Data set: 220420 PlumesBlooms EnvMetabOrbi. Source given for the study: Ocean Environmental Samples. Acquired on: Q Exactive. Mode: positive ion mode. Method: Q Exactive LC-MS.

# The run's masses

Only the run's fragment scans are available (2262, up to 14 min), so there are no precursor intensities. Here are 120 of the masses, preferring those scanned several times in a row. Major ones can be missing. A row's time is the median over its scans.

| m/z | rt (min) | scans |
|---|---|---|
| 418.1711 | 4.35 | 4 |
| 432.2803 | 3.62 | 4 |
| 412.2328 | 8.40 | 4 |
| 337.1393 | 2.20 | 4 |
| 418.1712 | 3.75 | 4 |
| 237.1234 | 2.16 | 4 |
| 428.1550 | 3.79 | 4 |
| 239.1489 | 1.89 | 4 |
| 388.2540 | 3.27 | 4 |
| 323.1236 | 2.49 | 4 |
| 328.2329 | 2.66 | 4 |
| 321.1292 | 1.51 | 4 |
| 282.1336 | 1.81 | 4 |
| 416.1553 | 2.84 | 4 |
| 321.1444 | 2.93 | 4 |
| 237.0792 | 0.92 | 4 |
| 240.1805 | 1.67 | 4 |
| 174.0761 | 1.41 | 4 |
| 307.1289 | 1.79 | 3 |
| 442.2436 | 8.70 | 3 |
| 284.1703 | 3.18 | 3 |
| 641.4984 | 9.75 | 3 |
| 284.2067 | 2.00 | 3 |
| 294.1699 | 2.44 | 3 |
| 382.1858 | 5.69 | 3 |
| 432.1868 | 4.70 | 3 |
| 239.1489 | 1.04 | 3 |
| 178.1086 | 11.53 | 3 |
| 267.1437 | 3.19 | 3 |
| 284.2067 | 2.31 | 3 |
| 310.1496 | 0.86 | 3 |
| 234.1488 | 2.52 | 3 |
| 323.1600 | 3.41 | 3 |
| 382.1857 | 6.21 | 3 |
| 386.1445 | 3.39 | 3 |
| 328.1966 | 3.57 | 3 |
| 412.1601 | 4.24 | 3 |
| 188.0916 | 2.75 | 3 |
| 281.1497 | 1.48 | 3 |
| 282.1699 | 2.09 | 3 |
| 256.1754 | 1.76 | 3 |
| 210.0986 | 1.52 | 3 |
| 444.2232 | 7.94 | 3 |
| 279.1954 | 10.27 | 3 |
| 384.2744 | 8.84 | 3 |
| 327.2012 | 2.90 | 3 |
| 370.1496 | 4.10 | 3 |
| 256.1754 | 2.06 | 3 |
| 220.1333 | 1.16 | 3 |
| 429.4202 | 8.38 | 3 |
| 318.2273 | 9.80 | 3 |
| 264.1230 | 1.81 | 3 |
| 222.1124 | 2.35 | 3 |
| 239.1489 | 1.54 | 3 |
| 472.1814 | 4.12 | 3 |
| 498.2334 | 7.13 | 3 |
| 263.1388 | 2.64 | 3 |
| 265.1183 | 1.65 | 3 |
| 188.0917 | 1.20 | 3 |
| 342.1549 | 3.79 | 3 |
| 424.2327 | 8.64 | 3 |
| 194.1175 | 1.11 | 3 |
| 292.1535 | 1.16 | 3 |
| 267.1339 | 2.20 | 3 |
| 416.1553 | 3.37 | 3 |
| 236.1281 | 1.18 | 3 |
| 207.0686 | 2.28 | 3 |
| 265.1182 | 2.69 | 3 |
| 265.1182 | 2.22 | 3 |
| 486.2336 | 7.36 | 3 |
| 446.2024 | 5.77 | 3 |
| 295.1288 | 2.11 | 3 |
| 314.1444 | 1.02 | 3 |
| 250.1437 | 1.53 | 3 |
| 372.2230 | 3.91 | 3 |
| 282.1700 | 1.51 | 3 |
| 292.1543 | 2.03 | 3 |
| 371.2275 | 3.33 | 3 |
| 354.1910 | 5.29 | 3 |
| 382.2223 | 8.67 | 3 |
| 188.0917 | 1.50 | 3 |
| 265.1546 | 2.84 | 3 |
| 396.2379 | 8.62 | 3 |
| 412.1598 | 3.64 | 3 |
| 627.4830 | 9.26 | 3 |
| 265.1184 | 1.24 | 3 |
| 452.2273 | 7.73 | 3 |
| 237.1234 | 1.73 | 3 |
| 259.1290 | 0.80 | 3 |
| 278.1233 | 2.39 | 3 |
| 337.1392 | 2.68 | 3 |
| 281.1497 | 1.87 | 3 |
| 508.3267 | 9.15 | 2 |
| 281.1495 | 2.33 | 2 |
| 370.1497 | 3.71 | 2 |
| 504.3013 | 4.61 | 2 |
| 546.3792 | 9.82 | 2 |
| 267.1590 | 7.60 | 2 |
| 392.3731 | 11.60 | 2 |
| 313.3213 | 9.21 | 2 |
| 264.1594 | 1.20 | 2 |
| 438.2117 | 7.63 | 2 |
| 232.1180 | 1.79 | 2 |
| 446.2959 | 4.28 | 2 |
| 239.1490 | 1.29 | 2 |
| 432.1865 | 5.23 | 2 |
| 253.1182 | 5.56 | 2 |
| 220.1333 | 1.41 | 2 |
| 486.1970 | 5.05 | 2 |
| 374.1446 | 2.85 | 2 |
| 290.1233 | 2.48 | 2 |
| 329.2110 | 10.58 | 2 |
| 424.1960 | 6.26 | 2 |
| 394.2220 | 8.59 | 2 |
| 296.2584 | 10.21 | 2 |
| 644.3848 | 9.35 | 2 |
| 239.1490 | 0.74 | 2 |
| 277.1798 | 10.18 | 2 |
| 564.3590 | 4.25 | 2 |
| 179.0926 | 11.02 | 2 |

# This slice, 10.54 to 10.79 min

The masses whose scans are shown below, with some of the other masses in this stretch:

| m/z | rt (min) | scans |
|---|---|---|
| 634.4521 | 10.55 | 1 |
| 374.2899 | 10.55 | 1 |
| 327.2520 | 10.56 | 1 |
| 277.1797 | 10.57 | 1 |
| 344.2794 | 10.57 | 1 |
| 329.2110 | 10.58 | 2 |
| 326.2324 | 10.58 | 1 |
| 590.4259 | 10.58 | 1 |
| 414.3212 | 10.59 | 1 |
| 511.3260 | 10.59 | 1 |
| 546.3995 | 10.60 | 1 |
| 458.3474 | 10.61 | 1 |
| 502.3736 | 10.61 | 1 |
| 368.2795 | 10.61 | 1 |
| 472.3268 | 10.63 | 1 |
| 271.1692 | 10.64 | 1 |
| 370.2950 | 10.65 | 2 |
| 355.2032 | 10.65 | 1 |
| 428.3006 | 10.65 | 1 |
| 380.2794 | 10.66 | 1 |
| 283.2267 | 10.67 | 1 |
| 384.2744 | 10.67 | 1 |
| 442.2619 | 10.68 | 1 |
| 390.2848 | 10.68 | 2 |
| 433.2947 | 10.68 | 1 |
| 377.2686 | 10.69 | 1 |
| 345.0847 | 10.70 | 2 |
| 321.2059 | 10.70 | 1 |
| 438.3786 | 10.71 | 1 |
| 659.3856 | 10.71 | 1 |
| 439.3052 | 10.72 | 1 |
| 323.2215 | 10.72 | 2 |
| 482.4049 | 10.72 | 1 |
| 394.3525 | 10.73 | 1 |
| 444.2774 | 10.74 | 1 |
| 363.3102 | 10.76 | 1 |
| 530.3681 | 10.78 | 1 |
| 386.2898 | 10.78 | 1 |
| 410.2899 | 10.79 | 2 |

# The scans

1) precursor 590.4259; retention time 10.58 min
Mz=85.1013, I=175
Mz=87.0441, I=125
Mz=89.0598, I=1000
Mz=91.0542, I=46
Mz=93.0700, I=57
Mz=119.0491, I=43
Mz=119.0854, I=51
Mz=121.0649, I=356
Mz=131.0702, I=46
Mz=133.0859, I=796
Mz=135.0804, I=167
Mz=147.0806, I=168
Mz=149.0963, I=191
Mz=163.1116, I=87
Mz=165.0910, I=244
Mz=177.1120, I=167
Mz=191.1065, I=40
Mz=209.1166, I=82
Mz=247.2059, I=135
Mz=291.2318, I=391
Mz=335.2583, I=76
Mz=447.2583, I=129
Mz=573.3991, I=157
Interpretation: [M+NH4]+ of C31H56O9; a weak lead is CCCCCCCCCc1ccc(OCCOCCOCCOCCOCCOCCOCCOCCO)cc1 or something close to it. Estimated probability 0.52. Class: Phenol ethers.
Peak assignments: 85.1013 C6H13+ | 87.0441 C4H7O2+ | 91.0542 C7H7+ | 93.0700 C7H9+ | 119.0491 C8H7O+ | 119.0854 C9H11+ | 121.0649 C8H9O+ | 131.0702 C6H11O3+ | 135.0804 C9H11O+ | 147.0806 C10H11O+ | 149.0963 C10H13O+ | 163.1116 C11H15O+ | 165.0910 C10H13O2+ | 191.1065 C12H15O2+ | 209.1166 C12H17O3+ | 247.2059 C17H27O+ | 291.2318 C19H31O2+ | 447.2583 C22H39O9+ (C9H21N lost) | 573.3991 C31H57O9+ (NH3 lost)
Structure candidates for C31H56O9 [M+NH4]+, most likely first: CCCCCCCCCc1ccc(OCCOCCOCCOCCOCCOCCOCCOCCO)cc1 0.30 | CCCCCCC(C)(C)c1ccc(OCCOCCOCCOCCOCCOCCOCCOCCO)cc1 0.20 | something else 0.50

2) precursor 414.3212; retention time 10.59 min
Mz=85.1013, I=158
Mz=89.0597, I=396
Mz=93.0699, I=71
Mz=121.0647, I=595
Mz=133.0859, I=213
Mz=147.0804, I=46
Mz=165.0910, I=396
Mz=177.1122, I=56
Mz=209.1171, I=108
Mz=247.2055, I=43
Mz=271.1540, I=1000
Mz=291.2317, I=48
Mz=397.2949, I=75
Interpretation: C23H44NO5+; most likely C23H40O5 as [M+NH4]+. No structure assigned. Estimated probability 1.00.
Peak assignments: 85.1013 C6H13+ | 93.0699 C7H9+ | 121.0647 C8H9O+ | 147.0804 C10H11O+ | 165.0910 C10H13O2+ | 209.1171 C12H17O3+ | 271.1540 C14H23O5+ (C9H21N lost) | 397.2949 C23H41O5+ (NH3 lost)

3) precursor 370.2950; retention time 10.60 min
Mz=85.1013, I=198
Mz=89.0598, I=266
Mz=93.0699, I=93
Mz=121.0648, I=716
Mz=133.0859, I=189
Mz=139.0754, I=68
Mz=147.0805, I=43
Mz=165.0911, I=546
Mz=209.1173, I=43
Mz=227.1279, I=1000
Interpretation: C21H40NO4+; most likely C21H36O4 as [M+NH4]+. No structure assigned. Estimated probability 0.99.
Peak assignments: 85.1013 C6H13+ | 93.0699 C7H9+ | 121.0648 C8H9O+ | 139.0754 C8H11O2+ | 147.0805 C10H11O+ | 165.0911 C10H13O2+ | 227.1279 C12H19O4+ (C9H21N lost)
Structure candidates for C21H36O4 [M+NH4]+, most likely first: CCCCCCC(C)(C)c1ccc(OCCOCCOCCO)cc1 0.29 | something else 0.71

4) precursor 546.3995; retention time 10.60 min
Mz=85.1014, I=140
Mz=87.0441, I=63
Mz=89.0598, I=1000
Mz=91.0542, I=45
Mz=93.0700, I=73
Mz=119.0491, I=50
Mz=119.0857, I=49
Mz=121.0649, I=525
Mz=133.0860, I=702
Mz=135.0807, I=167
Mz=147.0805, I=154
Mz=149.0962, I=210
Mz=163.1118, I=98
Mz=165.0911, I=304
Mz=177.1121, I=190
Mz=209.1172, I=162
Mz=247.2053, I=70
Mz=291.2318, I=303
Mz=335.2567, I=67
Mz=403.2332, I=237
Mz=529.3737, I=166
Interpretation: [M+NH4]+ of C29H52O8; a weak lead is CCCCCCCCCc1ccc(OCCOCCOCCOCCOCCOCCOCCO)cc1 or something close to it. Estimated probability 0.52.
Peak assignments: 85.1014 C6H13+ | 87.0441 C4H7O2+ | 91.0542 C7H7+ | 93.0700 C7H9+ | 119.0491 C8H7O+ | 119.0857 C9H11+ | 121.0649 C8H9O+ | 135.0807 C9H11O+ | 147.0805 C10H11O+ | 149.0962 C10H13O+ | 163.1118 C11H15O+ | 165.0911 C10H13O2+ | 209.1172 C12H17O3+ | 247.2053 C17H27O+ | 291.2318 C19H31O2+ | 403.2332 C20H35O8+ (C9H21N lost) | 529.3737 C29H53O8+ (NH3 lost)
Structure candidates for C29H52O8 [M+NH4]+, most likely first: CCCCCCCCCc1ccc(OCCOCCOCCOCCOCCOCCOCCO)cc1 0.22 | CCCCCCC(C)(C)c1ccc(OCCOCCOCCOCCOCCOCCOCCO)cc1 0.18 | something else 0.60

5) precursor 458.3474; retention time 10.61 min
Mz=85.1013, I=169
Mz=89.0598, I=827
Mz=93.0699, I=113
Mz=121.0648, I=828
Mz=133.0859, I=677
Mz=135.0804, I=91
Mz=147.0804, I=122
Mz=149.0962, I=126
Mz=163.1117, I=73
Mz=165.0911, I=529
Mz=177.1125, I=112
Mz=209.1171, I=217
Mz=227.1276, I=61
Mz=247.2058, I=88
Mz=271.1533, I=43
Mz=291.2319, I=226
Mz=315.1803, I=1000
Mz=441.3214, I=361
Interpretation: C25H48NO6+; most likely C25H44O6 as [M+NH4]+. No structure assigned. Estimated probability 1.00.
Peak assignments: 85.1013 C6H13+ | 93.0699 C7H9+ | 121.0648 C8H9O+ | 135.0804 C9H11O+ | 147.0804 C10H11O+ | 149.0962 C10H13O+ | 163.1117 C11H15O+ | 165.0911 C10H13O2+ | 209.1171 C12H17O3+ | 227.1276 C12H19O4+ | 247.2058 C17H27O+ | 271.1533 C14H23O5+ (C11H25NO lost) | 315.1803 C16H27O6+ (C9H21N lost) | 441.3214 C25H45O6+ (NH3 lost)
Structure candidates for C25H44O6 [M+NH4]+, most likely first: CCCCCCC(C)(C)c1ccc(OCCOCCOCCOCCOCCO)cc1 0.28 | CCCCCCCCCc1ccc(OCCOCCOCCOCCOCCO)cc1 0.14 | something else 0.58

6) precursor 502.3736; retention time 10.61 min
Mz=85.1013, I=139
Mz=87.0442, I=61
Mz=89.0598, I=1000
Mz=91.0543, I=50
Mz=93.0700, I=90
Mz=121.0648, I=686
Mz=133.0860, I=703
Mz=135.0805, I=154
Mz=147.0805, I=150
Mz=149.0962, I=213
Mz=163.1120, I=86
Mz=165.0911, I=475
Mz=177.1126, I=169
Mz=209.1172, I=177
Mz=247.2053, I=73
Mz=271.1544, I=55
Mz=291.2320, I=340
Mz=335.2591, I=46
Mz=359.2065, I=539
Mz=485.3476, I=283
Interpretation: C27H52NO7+; most likely C27H48O7 as [M+NH4]+. No structure assigned. Estimated probability 0.99.
Peak assignments: 85.1013 C6H13+ | 87.0442 C4H7O2+ | 91.0543 C7H7+ | 93.0700 C7H9+ | 121.0648 C8H9O+ | 135.0805 C9H11O+ | 147.0805 C10H11O+ | 149.0962 C10H13O+ | 163.1120 C11H15O+ | 165.0911 C10H13O2+ | 209.1172 C12H17O3+ | 247.2053 C17H27O+ | 271.1544 C14H23O5+ | 359.2065 C18H31O7+ (C9H21N lost) | 485.3476 C27H49O7+ (NH3 lost)
Structure candidates for C27H48O7 [M+NH4]+, most likely first: CCCCCCC(C)(C)c1ccc(OCCOCCOCCOCCOCCOCCO)cc1 0.21 | CCCCCCCCCc1ccc(OCCOCCOCCOCCOCCOCCO)cc1 0.14 | something else 0.65

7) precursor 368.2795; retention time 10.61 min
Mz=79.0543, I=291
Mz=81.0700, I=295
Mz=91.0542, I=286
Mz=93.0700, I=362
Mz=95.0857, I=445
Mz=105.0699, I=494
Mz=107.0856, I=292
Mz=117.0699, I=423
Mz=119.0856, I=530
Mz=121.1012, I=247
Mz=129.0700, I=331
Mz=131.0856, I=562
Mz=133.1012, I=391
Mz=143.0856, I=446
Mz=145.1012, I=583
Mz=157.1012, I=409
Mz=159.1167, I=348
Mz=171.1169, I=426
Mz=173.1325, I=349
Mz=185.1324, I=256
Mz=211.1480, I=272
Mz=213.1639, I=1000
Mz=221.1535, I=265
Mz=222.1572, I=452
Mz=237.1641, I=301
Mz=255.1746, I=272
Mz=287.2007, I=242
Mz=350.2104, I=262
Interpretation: C21H38NO4+; most likely C21H34O4 as [M+NH4]+. No structure assigned. Estimated probability 0.97.
Peak assignments: 79.0543 C6H7+ | 81.0700 C6H9+ | 91.0542 C7H7+ | 93.0700 C7H9+ | 95.0857 C7H11+ | 105.0699 C8H9+ | 107.0856 C8H11+ | 117.0699 C9H9+ | 119.0856 C9H11+ | 121.1012 C9H13+ | 129.0700 C10H9+ | 131.0856 C10H11+ | 133.1012 C10H13+ | 143.0856 C11H11+ | 145.1012 C11H13+ | 157.1012 C12H13+ | 159.1167 C12H15+ | 171.1169 C13H15+ | 173.1325 C13H17+ | 185.1324 C14H17+ | 221.1535 C14H21O2+ (C7H17NO2 lost) | 237.1641 C18H21+ | 255.1746 C18H23O+ | 287.2007 C19H27O2+

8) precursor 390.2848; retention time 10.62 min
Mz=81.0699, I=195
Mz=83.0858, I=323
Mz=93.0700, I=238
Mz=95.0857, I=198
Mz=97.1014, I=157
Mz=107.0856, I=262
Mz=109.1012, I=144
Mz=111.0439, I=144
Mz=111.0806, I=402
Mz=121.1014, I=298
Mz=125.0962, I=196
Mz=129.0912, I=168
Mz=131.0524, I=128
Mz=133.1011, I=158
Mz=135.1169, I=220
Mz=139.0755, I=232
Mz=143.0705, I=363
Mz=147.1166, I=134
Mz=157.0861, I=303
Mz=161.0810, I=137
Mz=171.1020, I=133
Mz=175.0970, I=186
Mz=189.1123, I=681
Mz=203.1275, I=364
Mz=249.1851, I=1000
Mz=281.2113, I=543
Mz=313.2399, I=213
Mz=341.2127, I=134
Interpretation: C20H40NO6+; most likely C20H36O6 as [M+NH4]+. No structure assigned. Estimated probability 0.83.
Peak assignments: 81.0699 C6H9+ | 83.0858 C6H11+ | 93.0700 C7H9+ | 95.0857 C7H11+ | 97.1014 C7H13+ | 107.0856 C8H11+ | 109.1012 C8H13+ | 111.0439 C6H7O2+ | 111.0806 C7H11O+ | 121.1014 C9H13+ | 125.0962 C8H13O+ | 129.0912 C7H13O2+ | 133.1011 C10H13+ | 135.1169 C10H15+ | 139.0755 C8H11O2+ | 143.0705 C7H11O3+ | 147.1166 C11H15+ | 157.0861 C8H13O3+ | 161.0810 C7H13O4+ | 171.1020 C9H15O3+ | 175.0970 C8H15O4+ | 189.1123 C9H17O4+ | 203.1275 C10H19O4+ (C10H21NO2 lost) | 281.2113 C17H29O3+

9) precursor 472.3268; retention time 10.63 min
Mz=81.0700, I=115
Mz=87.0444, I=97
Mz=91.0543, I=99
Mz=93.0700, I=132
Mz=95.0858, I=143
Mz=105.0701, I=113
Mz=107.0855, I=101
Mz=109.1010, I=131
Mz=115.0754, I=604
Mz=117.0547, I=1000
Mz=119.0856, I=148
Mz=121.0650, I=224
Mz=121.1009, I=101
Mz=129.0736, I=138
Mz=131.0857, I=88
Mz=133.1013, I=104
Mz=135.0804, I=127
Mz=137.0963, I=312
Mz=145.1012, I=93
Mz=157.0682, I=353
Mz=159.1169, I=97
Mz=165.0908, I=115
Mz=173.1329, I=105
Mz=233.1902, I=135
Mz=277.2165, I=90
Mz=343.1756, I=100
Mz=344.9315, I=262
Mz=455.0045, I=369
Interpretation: C25H46NO7+; most likely C25H42O7 as [M+NH4]+. No structure assigned. Estimated probability 0.93.
Peak assignments: 81.0700 C6H9+ | 87.0444 C4H7O2+ | 91.0543 C7H7+ | 93.0700 C7H9+ | 95.0858 C7H11+ | 105.0701 C8H9+ | 107.0855 C8H11+ | 109.1010 C8H13+ | 115.0754 C6H11O2+ | 117.0547 C5H9O3+ | 119.0856 C9H11+ | 121.0650 C8H9O+ | 121.1009 C9H13+ | 131.0857 C10H11+ | 133.1013 C10H13+ | 135.0804 C9H11O+ | 137.0963 C9H13O+ | 145.1012 C11H13+ | 159.1169 C12H15+ | 165.0908 C10H13O2+ | 173.1329 C13H17+ | 233.1902 C16H25O+ | 277.2165 C18H29O2+ (C7H17NO5 lost) | 343.1756 C17H27O7+ (C8H19N lost)

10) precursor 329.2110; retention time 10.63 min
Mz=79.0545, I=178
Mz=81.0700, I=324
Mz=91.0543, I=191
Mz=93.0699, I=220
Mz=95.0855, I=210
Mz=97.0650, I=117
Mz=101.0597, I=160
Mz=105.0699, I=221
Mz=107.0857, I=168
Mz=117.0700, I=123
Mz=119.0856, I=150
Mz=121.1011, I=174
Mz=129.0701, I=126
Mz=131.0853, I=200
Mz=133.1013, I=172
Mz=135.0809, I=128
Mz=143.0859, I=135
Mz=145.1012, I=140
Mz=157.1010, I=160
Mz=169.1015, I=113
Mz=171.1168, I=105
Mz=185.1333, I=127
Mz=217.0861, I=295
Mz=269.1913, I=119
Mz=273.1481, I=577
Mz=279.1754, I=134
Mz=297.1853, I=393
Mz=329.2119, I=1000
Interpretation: Composition C21H29O3+; not identified further. Estimated probability 1.00.
Peak assignments: 79.0545 C6H7+ | 81.0700 C6H9+ | 91.0543 C7H7+ | 93.0699 C7H9+ | 95.0855 C7H11+ | 97.0650 C6H9O+ | 101.0597 C5H9O2+ | 105.0699 C8H9+ | 107.0857 C8H11+ | 117.0700 C9H9+ | 119.0856 C9H11+ | 121.1011 C9H13+ | 129.0701 C10H9+ | 131.0853 C10H11+ (C11H18O3 lost) | 133.1013 C10H13+ (C11H16O3 lost) | 135.0809 C9H11O+ (C12H18O2 lost) | 143.0859 C11H11+ (C10H18O3 lost) | 145.1012 C11H13+ (C10H16O3 lost) | 157.1010 C12H13+ (C9H16O3 lost) | 169.1015 C13H13+ (C8H16O3 lost) | 171.1168 C13H15+ (C8H14O3 lost) | 185.1333 C14H17+ (C7H12O3 lost) | 217.0861 C13H13O3+ (C8H16 lost) | 273.1481 C17H21O3+ (C4H8 lost) | 297.1853 C20H25O2+ (CH4O lost) | 329.2119 C21H29O3+ precursor

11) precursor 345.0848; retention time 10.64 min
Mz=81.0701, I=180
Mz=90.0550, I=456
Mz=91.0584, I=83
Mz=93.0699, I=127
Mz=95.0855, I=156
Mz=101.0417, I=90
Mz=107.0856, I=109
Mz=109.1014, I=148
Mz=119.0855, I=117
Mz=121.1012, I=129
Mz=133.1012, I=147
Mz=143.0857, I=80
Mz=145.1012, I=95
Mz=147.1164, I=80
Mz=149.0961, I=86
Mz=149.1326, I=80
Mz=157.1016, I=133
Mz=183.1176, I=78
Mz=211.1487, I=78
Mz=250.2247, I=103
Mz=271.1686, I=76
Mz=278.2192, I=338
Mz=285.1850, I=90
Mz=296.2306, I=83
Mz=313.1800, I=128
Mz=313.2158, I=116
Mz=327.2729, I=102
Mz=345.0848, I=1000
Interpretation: Fragments with one fitting formula: 149.0961 C10H13O+, 143.0857 C11H11+, 133.1012 C10H13+, 121.1012 C9H13+, 119.0855 C9H11+, 109.1014 C8H13+, 107.0856 C8H11+, 95.0855 C7H11+, 93.0699 C7H9+, 90.0550 C3H8NO2+, 81.0701 C6H9+.

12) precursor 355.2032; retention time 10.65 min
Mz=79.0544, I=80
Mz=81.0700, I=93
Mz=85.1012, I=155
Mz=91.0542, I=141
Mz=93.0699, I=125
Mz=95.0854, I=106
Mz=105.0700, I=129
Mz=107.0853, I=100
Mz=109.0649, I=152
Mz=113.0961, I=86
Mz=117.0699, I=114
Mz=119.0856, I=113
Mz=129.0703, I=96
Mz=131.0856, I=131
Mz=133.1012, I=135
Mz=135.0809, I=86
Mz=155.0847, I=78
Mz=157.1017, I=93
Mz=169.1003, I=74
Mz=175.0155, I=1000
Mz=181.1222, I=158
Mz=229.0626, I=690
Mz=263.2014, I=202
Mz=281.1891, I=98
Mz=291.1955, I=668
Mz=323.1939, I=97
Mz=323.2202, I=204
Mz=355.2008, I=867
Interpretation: Fragments with one fitting formula: 157.1017 C12H13+, 135.0809 C9H11O+, 133.1012 C10H13+, 131.0856 C10H11+, 129.0703 C10H9+, 119.0856 C9H11+, 117.0699 C9H9+, 113.0961 C7H13O+, 109.0649 C7H9O+, 107.0853 C8H11+, 105.0700 C8H9+, 95.0854 C7H11+, 93.0699 C7H9+, 91.0542 C7H7+, 85.1012 C6H13+, 81.0700 C6H9+, 79.0544 C6H7+. Ranked ion formulas (unconfirmed): C19H32O4P+ 0.14.

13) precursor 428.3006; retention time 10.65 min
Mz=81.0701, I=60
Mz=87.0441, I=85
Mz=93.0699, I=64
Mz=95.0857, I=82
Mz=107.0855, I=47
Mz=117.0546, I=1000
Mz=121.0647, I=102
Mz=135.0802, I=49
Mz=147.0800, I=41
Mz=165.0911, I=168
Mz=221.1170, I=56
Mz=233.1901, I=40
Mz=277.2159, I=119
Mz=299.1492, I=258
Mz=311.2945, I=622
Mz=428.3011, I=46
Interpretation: Composition C23H42NO6+; not identified further. Estimated probability 1.00.
Peak assignments: 81.0701 C6H9+ | 87.0441 C4H7O2+ | 93.0699 C7H9+ | 95.0857 C7H11+ | 107.0855 C8H11+ | 117.0546 C5H9O3+ | 121.0647 C8H9O+ | 135.0802 C9H11O+ | 147.0800 C10H11O+ | 165.0911 C10H13O2+ | 221.1170 C13H17O3+ | 233.1901 C16H25O+ (C7H17NO5 lost) | 277.2159 C18H29O2+ (C5H13NO4 lost) | 299.1492 C15H23O6+ (C8H19N lost) | 311.2945 C20H39O2+ (C3H3NO4 lost) | 428.3011 C23H42NO6+ precursor

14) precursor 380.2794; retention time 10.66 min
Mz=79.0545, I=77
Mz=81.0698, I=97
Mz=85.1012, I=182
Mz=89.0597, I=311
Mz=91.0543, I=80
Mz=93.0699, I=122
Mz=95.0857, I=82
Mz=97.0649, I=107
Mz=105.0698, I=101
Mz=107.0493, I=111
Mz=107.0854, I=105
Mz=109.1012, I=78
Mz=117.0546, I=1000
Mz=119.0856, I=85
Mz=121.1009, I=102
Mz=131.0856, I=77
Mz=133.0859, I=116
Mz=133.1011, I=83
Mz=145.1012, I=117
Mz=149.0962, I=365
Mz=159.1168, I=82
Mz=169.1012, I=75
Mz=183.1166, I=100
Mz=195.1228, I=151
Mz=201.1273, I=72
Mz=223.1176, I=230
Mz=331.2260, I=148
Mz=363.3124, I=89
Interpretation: C22H38NO4+; most likely C22H34O4 as [M+NH4]+. No structure assigned. Estimated probability 0.88.
Peak assignments: 79.0545 C6H7+ | 81.0698 C6H9+ | 85.1012 C6H13+ | 91.0543 C7H7+ | 93.0699 C7H9+ | 95.0857 C7H11+ | 97.0649 C6H9O+ | 105.0698 C8H9+ | 107.0493 C7H7O+ | 107.0854 C8H11+ | 109.1012 C8H13+ | 117.0546 C5H9O3+ | 119.0856 C9H11+ | 121.1009 C9H13+ | 131.0856 C10H11+ | 133.1011 C10H13+ | 145.1012 C11H13+ | 149.0962 C10H13O+ | 159.1168 C12H15+ | 169.1012 C13H13+ | 183.1166 C14H15+ | 201.1273 C14H17O+ | 331.2260 C21H31O3+
Structure candidates for C22H34O4 [M+NH4]+, most likely first: dimethyl (5Z,8Z,11Z,14Z)-icosa-5,8,11,14-tetraenedioate, COC(=O)CCCC=CCC=CCC=CCC=CCCCCC(=O)OC 0.12 | something else 0.88

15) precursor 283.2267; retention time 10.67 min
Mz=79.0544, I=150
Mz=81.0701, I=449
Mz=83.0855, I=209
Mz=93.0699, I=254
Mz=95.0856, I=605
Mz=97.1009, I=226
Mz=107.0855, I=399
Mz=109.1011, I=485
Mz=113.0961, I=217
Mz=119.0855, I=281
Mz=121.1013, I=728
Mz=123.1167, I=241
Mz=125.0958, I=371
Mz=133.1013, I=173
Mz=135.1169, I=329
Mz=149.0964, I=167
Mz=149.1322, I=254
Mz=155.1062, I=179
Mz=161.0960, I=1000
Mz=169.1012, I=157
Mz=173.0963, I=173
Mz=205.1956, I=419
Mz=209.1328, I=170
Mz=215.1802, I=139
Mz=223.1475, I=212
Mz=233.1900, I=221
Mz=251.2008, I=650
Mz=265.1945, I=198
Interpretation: Composition C17H31O3+; not identified further. Estimated probability 1.00.
Peak assignments: 79.0544 C6H7+ | 81.0701 C6H9+ | 83.0855 C6H11+ | 93.0699 C7H9+ (C10H22O3 lost) | 95.0856 C7H11+ (C10H20O3 lost) | 97.1009 C7H13+ (C10H18O3 lost) | 107.0855 C8H11+ (C9H20O3 lost) | 109.1011 C8H13+ (C9H18O3 lost) | 113.0961 C7H13O+ (C10H18O2 lost) | 119.0855 C9H11+ | 121.1013 C9H13+ (C8H18O3 lost) | 123.1167 C9H15+ (C8H16O3 lost) | 125.0958 C8H13O+ (C9H18O2 lost) | 133.1013 C10H13+ | 135.1169 C10H15+ (C7H16O3 lost) | 149.0964 C10H13O+ | 149.1322 C11H17+ (C6H14O3 lost) | 155.1062 C9H15O2+ (C8H16O lost) | 205.1956 C15H25+ (C2H6O3 lost) | 215.1802 C16H23+ | 233.1900 C16H25O+ | 251.2008 C16H27O2+ (CH4O lost)

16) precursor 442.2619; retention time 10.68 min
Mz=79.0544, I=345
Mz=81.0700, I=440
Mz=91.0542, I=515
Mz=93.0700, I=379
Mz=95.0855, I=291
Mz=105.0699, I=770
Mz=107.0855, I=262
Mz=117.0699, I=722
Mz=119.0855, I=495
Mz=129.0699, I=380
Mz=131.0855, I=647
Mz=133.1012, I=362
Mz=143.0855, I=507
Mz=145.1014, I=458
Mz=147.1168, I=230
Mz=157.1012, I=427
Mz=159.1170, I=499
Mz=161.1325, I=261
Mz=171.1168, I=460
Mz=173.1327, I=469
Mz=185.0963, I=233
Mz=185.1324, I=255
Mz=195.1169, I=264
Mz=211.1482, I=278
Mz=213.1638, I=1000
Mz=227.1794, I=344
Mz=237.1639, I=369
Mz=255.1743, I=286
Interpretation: Tentative composition C23H40NO5S+. Estimated probability 0.75.
Peak assignments: 79.0544 C6H7+ | 81.0700 C6H9+ | 91.0542 C7H7+ | 93.0700 C7H9+ | 95.0855 C7H11+ | 105.0699 C8H9+ | 107.0855 C8H11+ | 117.0699 C9H9+ | 119.0855 C9H11+ | 129.0699 C10H9+ | 131.0855 C10H11+ | 133.1012 C10H13+ | 143.0855 C11H11+ | 145.1014 C11H13+ | 147.1168 C11H15+ | 157.1012 C12H13+ | 159.1170 C12H15+ | 161.1325 C12H17+ | 171.1168 C13H15+ | 173.1327 C13H17+ | 185.0963 C13H13O+ | 185.1324 C14H17+ | 195.1169 C15H15+ | 211.1482 C16H19+ | 213.1638 C16H21+ | 227.1794 C17H23+ | 237.1639 C18H21+

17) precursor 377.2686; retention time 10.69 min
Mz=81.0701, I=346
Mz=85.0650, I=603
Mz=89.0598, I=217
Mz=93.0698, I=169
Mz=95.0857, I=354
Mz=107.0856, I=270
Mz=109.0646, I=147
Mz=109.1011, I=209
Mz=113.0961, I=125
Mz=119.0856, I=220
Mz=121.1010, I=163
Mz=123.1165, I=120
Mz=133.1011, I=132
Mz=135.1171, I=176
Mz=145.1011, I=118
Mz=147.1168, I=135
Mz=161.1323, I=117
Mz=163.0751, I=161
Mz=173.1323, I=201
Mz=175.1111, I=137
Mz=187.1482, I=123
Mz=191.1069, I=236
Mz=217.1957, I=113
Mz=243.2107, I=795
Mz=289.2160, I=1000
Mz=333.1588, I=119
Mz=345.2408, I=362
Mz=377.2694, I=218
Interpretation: C23H37O4+; most likely C23H36O4 as [M+H]+. No structure assigned. Estimated probability 0.83.
Peak assignments: 81.0701 C6H9+ | 85.0650 C5H9O+ | 93.0698 C7H9+ | 95.0857 C7H11+ | 107.0856 C8H11+ | 109.0646 C7H9O+ | 109.1011 C8H13+ | 113.0961 C7H13O+ | 119.0856 C9H11+ | 121.1010 C9H13+ | 123.1165 C9H15+ | 133.1011 C10H13+ | 135.1171 C10H15+ | 145.1011 C11H13+ | 147.1168 C11H15+ | 161.1323 C12H17+ | 163.0751 C10H11O2+ | 173.1323 C13H17+ | 175.1111 C12H15O+ | 187.1482 C14H19+ (C9H18O4 lost) | 191.1069 C12H15O2+ (C11H22O2 lost) | 217.1957 C16H25+ (C7H12O4 lost) | 243.2107 C18H27+ (C5H10O4 lost) | 289.2160 C19H29O2+ (C4H8O2 lost) | 377.2694 C23H37O4+ precursor

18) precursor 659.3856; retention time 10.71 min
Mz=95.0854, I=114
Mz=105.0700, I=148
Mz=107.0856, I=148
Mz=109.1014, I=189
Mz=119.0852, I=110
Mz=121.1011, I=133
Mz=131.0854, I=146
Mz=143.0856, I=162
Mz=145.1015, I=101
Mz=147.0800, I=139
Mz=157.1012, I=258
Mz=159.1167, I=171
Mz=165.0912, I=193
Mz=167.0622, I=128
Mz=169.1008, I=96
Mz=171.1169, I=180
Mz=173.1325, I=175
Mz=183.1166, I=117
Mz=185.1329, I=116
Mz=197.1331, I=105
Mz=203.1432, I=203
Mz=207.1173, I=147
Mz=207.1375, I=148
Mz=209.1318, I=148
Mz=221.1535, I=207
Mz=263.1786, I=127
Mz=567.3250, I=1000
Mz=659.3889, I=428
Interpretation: Fragments with one fitting formula: 173.1325 C13H17+, 171.1169 C13H15+, 169.1008 C13H13+, 165.0912 C10H13O2+, 159.1167 C12H15+, 157.1012 C12H13+, 147.0800 C10H11O+, 145.1015 C11H13+, 143.0856 C11H11+, 131.0854 C10H11+, 121.1011 C9H13+, 119.0852 C9H11+, 109.1014 C8H13+, 107.0856 C8H11+, 105.0700 C8H9+, 95.0854 C7H11+.

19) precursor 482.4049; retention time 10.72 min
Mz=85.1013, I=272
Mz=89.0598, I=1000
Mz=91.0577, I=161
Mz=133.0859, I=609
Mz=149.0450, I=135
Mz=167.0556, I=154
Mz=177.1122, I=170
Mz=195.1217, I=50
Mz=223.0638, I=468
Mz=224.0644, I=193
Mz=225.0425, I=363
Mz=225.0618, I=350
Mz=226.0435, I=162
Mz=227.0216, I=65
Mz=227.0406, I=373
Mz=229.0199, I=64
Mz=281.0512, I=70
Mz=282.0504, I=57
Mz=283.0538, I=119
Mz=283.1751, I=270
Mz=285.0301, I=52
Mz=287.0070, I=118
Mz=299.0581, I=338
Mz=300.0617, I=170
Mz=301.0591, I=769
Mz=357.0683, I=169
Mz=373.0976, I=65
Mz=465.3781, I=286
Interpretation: C25H56NO7+; most likely C25H52O7 as [M+NH4]+. No structure assigned.

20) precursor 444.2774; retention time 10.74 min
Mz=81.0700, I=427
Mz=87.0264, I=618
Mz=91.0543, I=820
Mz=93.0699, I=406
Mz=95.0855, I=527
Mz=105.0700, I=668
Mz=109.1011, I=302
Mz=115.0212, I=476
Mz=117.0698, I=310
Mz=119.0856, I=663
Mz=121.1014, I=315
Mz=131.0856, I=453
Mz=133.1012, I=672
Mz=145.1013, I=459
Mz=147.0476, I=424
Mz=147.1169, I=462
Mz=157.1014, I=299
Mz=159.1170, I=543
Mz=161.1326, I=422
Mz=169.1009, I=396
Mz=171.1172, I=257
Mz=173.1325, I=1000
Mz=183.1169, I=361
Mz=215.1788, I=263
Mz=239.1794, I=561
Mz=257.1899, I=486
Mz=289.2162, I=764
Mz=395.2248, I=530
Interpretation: Tentative composition C23H42NO5S+. Estimated probability 0.75.
Peak assignments: 81.0700 C6H9+ | 87.0264 C4H7S+ | 91.0543 C7H7+ | 93.0699 C7H9+ | 95.0855 C7H11+ | 105.0700 C8H9+ | 109.1011 C8H13+ | 115.0212 C5H7OS+ | 117.0698 C9H9+ | 119.0856 C9H11+ | 121.1014 C9H13+ | 131.0856 C10H11+ | 133.1012 C10H13+ | 145.1013 C11H13+ | 147.0476 C6H11O2S+ | 147.1169 C11H15+ | 157.1014 C12H13+ | 159.1170 C12H15+ | 161.1326 C12H17+ | 169.1009 C13H13+ | 171.1172 C13H15+ | 173.1325 C13H17+ | 183.1169 C14H15+ | 215.1788 C16H23+ | 239.1794 C18H23+ | 289.2162 C19H29O2+ | 395.2248 C22H35O4S+

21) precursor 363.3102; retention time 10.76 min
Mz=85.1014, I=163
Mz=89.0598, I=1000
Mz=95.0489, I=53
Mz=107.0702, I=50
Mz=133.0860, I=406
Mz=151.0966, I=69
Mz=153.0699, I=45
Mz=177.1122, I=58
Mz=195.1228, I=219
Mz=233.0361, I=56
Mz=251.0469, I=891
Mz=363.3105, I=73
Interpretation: [M+H]+ of C20H42O5; a weak lead is 3,6,9,12-Tetraoxatetracosan-1-ol, CCCCCCCCCCCCOCCOCCOCCOCCO or something close to it. Estimated probability 0.69.
Peak assignments: 85.1014 C6H13+ | 95.0489 C6H7O+ | 107.0702 C4H11O3+ | 151.0966 C6H15O4+ | 195.1228 C8H19O5+ (C12H24 lost) | 363.3105 C20H43O5+ precursor

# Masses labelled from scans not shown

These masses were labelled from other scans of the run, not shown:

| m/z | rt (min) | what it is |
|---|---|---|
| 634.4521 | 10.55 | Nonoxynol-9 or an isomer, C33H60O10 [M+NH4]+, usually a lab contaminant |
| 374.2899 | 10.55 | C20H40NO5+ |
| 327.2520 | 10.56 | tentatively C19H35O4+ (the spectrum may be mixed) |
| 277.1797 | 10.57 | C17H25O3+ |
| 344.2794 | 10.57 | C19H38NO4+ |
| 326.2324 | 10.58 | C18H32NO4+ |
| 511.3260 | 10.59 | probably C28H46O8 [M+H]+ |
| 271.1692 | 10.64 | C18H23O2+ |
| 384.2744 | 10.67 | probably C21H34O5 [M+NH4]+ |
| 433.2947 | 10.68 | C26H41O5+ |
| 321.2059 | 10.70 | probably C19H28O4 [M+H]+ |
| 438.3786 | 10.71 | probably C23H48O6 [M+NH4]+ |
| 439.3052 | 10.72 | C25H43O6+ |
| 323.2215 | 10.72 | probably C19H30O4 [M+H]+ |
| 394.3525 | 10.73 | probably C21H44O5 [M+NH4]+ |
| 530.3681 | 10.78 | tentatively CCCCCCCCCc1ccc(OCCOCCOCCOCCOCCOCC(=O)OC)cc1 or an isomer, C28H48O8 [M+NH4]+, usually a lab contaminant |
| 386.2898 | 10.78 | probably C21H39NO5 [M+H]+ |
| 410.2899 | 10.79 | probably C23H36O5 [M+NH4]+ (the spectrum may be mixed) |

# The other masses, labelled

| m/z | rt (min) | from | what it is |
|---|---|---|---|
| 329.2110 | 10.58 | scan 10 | C21H29O3+ |
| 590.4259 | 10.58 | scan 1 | tentatively CCCCCCCCCc1ccc(OCCOCCOCCOCCOCCOCCOCCOCCO)cc1 or an isomer, C31H56O9 [M+NH4]+, usually a lab contaminant |
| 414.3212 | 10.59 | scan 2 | probably C23H40O5 [M+NH4]+, in a PEG-type series, so probably a contaminant |
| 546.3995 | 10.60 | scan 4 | tentatively CCCCCCCCCc1ccc(OCCOCCOCCOCCOCCOCCOCCO)cc1 or an isomer, C29H52O8 [M+NH4]+, usually a lab contaminant |
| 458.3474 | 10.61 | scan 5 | probably C25H44O6 [M+NH4]+, in a PEG-type series, so probably a contaminant |
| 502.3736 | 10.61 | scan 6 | probably C27H48O7 [M+NH4]+, in a PEG-type series, so probably a contaminant |
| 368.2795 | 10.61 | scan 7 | probably C21H34O4 [M+NH4]+ |
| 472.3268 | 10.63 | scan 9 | probably C25H42O7 [M+NH4]+ |
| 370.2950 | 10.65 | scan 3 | probably C21H36O4 [M+NH4]+, in a PEG-type series, so probably a contaminant |
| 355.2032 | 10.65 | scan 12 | unknown |
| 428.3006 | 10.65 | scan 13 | C23H42NO6+ |
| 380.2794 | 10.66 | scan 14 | probably C22H34O4 [M+NH4]+ |
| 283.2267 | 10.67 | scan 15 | C17H31O3+ |
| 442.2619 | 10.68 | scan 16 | tentatively C23H40NO5S+ |
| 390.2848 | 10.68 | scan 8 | probably C20H36O6 [M+NH4]+ |
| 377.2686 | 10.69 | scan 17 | probably C23H36O4 [M+H]+ |
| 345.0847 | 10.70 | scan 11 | unknown |
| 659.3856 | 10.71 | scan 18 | unknown |
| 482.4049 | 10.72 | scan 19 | probably C25H52O7 [M+NH4]+ |
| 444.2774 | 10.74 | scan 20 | tentatively C23H42NO5S+ |
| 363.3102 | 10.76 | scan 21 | tentatively 3,6,9,12-Tetraoxatetracosan-1-ol or an isomer, C20H42O5 [M+H]+, usually a lab contaminant |